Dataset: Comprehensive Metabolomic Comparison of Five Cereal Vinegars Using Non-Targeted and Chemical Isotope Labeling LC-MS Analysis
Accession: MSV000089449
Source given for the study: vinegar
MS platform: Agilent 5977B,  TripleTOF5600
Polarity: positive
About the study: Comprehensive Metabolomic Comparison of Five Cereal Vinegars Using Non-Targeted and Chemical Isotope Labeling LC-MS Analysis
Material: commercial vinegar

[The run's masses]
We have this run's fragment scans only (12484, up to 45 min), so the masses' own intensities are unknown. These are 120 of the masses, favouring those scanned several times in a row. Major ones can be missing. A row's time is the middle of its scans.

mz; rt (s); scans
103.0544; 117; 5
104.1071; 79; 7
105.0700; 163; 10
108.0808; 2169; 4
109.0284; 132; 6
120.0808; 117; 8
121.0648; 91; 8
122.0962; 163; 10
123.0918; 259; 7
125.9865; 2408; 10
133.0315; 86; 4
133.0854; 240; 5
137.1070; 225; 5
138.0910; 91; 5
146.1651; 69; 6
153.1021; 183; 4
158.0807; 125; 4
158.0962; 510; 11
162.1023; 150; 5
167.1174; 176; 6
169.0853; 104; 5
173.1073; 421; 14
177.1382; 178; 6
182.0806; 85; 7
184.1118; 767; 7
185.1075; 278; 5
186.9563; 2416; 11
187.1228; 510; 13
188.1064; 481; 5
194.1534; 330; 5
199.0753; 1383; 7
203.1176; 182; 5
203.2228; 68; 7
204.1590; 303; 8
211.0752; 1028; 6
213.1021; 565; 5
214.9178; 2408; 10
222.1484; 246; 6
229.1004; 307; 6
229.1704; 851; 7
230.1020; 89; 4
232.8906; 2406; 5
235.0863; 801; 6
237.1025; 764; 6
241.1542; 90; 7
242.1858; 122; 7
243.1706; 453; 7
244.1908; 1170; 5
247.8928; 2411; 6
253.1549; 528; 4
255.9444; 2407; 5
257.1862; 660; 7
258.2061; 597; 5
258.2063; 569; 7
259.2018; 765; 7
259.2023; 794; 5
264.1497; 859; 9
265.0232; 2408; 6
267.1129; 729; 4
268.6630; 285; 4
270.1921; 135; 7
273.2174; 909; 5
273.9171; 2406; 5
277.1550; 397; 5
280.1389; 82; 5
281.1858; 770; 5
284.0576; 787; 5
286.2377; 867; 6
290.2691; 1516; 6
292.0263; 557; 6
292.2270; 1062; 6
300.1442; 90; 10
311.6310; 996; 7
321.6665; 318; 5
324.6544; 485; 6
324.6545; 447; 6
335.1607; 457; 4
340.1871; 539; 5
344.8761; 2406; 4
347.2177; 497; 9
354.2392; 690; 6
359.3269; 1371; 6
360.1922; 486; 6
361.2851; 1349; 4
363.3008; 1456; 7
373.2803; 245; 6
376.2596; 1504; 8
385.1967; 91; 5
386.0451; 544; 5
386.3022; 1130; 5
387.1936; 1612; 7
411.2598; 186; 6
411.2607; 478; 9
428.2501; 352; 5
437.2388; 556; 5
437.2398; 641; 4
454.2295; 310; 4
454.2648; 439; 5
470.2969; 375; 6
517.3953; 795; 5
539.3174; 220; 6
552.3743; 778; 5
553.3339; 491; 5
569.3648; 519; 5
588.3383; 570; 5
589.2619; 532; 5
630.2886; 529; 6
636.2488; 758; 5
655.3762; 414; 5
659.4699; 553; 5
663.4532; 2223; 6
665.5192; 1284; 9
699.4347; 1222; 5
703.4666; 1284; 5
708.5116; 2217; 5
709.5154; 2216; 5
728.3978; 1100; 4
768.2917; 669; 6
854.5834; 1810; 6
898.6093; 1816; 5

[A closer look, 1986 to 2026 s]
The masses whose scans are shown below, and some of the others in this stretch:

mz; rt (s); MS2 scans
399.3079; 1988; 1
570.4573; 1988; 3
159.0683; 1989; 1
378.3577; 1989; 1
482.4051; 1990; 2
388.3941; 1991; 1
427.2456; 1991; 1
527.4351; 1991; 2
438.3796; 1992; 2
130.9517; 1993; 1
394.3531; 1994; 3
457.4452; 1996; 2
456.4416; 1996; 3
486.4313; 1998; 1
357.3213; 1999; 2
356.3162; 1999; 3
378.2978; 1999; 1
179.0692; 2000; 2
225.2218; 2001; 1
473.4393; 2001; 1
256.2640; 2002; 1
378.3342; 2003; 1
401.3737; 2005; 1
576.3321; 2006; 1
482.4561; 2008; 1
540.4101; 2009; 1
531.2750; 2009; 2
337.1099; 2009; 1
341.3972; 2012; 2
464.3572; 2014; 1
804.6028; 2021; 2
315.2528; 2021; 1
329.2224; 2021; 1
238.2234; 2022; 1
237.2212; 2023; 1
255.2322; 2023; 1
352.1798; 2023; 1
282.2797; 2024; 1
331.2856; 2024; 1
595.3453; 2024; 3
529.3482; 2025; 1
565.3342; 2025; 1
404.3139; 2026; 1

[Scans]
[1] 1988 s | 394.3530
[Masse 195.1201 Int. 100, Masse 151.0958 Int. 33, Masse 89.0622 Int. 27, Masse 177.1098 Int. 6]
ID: Composition C21H48NO5+; not identified further. This scan alone may not settle the call. Much of the strong signal is not assigned to this ion.

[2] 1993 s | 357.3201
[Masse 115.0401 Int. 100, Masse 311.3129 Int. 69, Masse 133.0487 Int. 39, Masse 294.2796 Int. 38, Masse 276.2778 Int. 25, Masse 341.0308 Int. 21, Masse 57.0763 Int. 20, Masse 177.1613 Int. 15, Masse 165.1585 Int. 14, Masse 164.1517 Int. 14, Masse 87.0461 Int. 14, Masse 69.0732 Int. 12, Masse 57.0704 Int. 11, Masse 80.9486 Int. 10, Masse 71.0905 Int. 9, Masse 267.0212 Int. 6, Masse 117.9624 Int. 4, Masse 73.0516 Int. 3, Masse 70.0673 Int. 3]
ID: Tentative composition C21H42NO3+. The selected precursor is its M+1 isotope peak.

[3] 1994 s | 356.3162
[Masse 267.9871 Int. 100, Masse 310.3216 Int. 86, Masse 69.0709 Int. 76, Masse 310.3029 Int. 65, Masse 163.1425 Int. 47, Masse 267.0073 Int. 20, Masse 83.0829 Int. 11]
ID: Composition C21H42NO3+; not identified further.

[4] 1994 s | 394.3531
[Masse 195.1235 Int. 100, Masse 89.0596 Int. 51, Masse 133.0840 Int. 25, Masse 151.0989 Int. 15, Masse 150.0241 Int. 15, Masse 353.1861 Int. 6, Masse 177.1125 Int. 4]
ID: C21H48NO5+; most likely C21H44O5 as [M+NH4]+. No structure assigned.
Peaks: m/z 195.1235 C8H19O5+
Structure candidates for C21H44O5 [M+NH4]+, most likely first: 0.13 2-[2-[2-(2-tridecoxyethoxy)ethoxy]ethoxy]ethanol, CCCCCCCCCCCCCOCCOCCOCCOCCO; 0.06 2-[2-[2-(2-tridecan-7-yloxyethoxy)ethoxy]ethoxy]ethanol, CCCCCCC(CCCCCC)OCCOCCOCCOCCO; 0.04 CCCCCCCCCCCC(C)OCCOCCOCCOCCO (in silico); 0.77 not listed

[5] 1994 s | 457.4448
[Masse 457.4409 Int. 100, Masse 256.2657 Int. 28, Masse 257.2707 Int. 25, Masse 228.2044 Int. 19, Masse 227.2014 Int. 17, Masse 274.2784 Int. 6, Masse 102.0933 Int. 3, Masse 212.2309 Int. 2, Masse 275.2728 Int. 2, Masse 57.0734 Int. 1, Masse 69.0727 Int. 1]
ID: Tentative composition C28H58NO3+. The selected precursor is its M+1 isotope peak.

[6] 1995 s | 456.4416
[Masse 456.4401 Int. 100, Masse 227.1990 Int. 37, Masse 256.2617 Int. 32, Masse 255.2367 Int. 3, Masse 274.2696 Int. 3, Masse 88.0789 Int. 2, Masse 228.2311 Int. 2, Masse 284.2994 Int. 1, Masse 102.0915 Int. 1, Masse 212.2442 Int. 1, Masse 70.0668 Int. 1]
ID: Tentative composition C28H58NO3+.
Peaks: m/z 227.1990 C14H27O2+; m/z 228.2311 C14H30NO+; m/z 256.2617 C16H34NO+; m/z 456.4401 C28H58NO3+ precursor

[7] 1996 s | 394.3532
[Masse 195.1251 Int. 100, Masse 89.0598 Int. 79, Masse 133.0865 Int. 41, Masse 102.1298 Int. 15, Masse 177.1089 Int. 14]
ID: C21H48NO5+; most likely C21H44O5 as [M+NH4]+. No structure assigned.

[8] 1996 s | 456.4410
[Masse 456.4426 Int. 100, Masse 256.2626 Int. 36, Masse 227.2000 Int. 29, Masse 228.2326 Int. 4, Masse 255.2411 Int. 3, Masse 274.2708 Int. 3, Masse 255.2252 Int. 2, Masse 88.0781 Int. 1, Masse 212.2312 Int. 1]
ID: Tentative composition C28H58NO3+.
Peaks: m/z 227.2000 C14H27O2+; m/z 228.2326 C14H30NO+; m/z 256.2626 C16H34NO+; m/z 456.4426 C28H58NO3+ precursor

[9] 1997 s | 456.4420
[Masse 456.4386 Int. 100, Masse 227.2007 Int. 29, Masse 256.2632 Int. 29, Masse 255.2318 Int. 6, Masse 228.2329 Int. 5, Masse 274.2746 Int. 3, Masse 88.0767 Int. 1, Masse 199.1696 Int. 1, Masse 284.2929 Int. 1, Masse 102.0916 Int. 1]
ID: Tentative composition C28H58NO3+.
Peaks: m/z 88.0767 C4H10NO+; m/z 199.1696 C12H23O2+; m/z 227.2007 C14H27O2+; m/z 228.2329 C14H30NO+; m/z 255.2318 C16H31O2+; m/z 256.2632 C16H34NO+; m/z 274.2746 C16H36NO2+; m/z 456.4386 C28H58NO3+ precursor

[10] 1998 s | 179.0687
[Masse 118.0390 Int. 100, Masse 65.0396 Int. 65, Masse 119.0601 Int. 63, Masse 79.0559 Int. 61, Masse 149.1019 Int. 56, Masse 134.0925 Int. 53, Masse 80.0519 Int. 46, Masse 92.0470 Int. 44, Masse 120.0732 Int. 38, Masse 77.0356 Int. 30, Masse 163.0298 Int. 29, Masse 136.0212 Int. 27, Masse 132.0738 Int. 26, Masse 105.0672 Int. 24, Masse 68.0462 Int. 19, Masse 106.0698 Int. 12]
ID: Composition C10H11O3+; not identified further. This scan alone may not settle the call. Much of the strong signal is not assigned to this ion.

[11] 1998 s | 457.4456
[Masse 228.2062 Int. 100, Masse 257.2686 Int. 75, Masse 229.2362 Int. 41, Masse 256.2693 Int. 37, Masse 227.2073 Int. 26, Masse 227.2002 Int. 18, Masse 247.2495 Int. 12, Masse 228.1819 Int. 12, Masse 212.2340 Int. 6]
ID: Tentative composition C28H58NO3+. The selected precursor is its M+1 isotope peak.

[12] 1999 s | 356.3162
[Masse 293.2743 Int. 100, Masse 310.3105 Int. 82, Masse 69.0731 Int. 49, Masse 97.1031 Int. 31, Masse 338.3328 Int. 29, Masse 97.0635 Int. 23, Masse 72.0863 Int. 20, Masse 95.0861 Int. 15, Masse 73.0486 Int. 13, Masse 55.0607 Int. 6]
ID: Tentative composition C21H42NO3+. This scan alone may not settle the call.

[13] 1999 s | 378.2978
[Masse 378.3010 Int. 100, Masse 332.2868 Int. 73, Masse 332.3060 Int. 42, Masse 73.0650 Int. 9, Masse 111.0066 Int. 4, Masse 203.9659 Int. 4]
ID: Tentative composition C21H41NNaO3+. This ion alone may not settle the call.

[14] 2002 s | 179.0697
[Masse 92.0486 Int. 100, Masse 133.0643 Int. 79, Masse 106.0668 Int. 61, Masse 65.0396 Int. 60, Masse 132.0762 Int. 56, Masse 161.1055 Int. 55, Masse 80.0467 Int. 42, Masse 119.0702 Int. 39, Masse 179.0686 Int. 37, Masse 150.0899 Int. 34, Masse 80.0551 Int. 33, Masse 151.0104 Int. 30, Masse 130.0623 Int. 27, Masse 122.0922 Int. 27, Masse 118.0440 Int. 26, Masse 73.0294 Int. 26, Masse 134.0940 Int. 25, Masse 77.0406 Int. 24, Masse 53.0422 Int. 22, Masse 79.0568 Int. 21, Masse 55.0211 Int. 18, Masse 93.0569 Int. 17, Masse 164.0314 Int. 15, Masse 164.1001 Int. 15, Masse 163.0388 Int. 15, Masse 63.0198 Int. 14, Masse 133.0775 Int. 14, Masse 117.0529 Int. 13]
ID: Precursor loses CH2O2 to 133.0643. Fragments with one fitting formula: 73.0294 C3H5O2+, 65.0396 C5H5+.

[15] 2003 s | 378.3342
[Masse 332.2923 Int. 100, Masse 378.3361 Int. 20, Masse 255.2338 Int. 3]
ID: C22H45NNaO2+; most likely C22H45NO2 as [M+Na]+. No structure assigned. This ion alone may not settle the call.
Peaks: m/z 332.2923 C20H39NNaO+; m/z 378.3361 C22H45NNaO2+ precursor

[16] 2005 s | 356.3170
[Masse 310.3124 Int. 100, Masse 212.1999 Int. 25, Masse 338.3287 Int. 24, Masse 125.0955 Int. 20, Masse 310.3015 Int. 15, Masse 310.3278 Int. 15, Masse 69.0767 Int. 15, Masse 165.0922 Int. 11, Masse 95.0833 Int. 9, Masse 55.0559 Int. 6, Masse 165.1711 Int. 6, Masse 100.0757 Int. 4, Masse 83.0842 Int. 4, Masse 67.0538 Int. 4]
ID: [M+H]+ of C21H41NO3; a weak lead is N-Hexadecyl-hydroxyproline, CCCCCCCCCCCCCCCCN1CC(O)CC1C(=O)O or something close to it.
Peaks: m/z 100.0757 C5H10NO+; m/z 125.0955 C8H13O+; m/z 165.0922 C10H13O2+; m/z 212.1999 C13H26NO+; m/z 310.3124 C20H40NO+

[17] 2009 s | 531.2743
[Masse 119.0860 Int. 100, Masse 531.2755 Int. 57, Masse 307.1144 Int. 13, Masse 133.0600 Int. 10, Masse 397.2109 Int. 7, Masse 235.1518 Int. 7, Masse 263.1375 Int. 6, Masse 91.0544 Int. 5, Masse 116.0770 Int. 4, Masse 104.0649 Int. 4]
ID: Tentative composition C33H39O6+. This ion alone may not settle the call.
Peaks: m/z 91.0544 C7H7+; m/z 119.0860 C9H11+; m/z 531.2755 C33H39O6+ precursor

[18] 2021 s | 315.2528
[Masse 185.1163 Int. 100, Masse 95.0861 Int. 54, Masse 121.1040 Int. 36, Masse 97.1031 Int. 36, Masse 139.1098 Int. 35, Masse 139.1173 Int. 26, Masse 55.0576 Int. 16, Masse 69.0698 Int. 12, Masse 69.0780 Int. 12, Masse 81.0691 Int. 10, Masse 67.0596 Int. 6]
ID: C18H35O4+; most likely C18H34O4 as [M+H]+. No structure assigned.
Peaks: m/z 69.0698 C5H9+; m/z 81.0691 C6H9+; m/z 95.0861 C7H11+; m/z 185.1163 C10H17O3+

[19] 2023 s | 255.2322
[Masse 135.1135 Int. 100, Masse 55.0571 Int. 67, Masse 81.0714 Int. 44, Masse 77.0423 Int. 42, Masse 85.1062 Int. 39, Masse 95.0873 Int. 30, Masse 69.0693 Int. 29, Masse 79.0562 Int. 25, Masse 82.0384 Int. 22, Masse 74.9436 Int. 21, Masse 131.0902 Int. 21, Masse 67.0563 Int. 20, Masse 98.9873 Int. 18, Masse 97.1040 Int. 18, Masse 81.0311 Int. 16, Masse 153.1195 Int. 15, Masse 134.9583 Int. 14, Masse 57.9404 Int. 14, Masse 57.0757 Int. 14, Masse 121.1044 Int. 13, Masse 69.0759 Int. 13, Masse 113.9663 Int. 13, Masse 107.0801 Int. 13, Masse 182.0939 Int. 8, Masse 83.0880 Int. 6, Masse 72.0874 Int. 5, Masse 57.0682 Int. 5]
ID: Composition C16H31O2+; not identified further. Much of the strong signal is not assigned to this ion.

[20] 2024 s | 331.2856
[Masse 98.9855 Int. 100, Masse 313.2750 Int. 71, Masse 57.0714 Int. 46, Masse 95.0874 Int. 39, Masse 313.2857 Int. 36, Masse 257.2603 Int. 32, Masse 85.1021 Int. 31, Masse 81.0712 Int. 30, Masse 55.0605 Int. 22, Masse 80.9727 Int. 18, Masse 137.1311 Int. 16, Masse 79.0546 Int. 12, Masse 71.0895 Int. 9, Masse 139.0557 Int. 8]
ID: Tentative composition C19H39O4+.

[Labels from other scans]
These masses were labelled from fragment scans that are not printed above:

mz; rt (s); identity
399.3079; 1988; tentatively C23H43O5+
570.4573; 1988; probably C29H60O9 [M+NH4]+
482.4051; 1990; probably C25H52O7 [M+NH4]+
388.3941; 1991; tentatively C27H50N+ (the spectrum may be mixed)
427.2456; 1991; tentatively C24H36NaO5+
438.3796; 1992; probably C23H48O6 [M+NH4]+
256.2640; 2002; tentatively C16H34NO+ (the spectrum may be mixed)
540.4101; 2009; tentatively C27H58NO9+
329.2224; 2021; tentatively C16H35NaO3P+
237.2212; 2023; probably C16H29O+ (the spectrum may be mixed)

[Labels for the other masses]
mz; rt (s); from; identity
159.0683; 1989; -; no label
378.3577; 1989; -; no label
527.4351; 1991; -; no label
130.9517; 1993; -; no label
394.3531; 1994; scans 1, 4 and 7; probably C21H44O5 [M+NH4]+
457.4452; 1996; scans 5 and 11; perhaps an isotope peak of C28H58NO3+
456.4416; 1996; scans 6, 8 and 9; tentatively C28H58NO3+
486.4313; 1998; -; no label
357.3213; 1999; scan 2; perhaps an isotope peak of C21H42NO3+
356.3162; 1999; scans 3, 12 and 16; tentatively N-Hexadecyl-hydroxyproline or an isomer, C21H41NO3 [M+H]+
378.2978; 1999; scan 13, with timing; probably [M+Na]+ of the molecule that gives 356.3162 (tentatively N-Hexadecyl-hydroxyproline or an isomer)
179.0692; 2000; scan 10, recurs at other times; probably C10H11O3+ (the spectrum may be mixed) (perhaps background, or a peak's tail)
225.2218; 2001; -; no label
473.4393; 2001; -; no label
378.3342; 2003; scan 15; probably C22H45NO2 [M+Na]+
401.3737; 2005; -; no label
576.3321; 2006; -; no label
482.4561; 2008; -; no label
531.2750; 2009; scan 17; tentatively C33H39O6+
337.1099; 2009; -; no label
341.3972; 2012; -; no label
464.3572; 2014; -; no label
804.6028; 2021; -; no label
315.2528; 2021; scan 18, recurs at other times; probably C18H34O4 [M+H]+ (perhaps background, or a peak's tail)
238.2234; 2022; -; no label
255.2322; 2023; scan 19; probably C16H31O2+ (the spectrum may be mixed)
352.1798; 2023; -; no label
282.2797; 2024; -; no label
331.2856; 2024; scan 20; tentatively C19H39O4+
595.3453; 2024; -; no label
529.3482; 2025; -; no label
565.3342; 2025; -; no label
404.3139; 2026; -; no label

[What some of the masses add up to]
- At 1999 s, 2 masses probably come from one molecule, tentatively N-Hexadecyl-hydroxyproline or an isomer (C21H41NO3): 356.3162 [M+H]+ and 378.2978 [M+Na]+.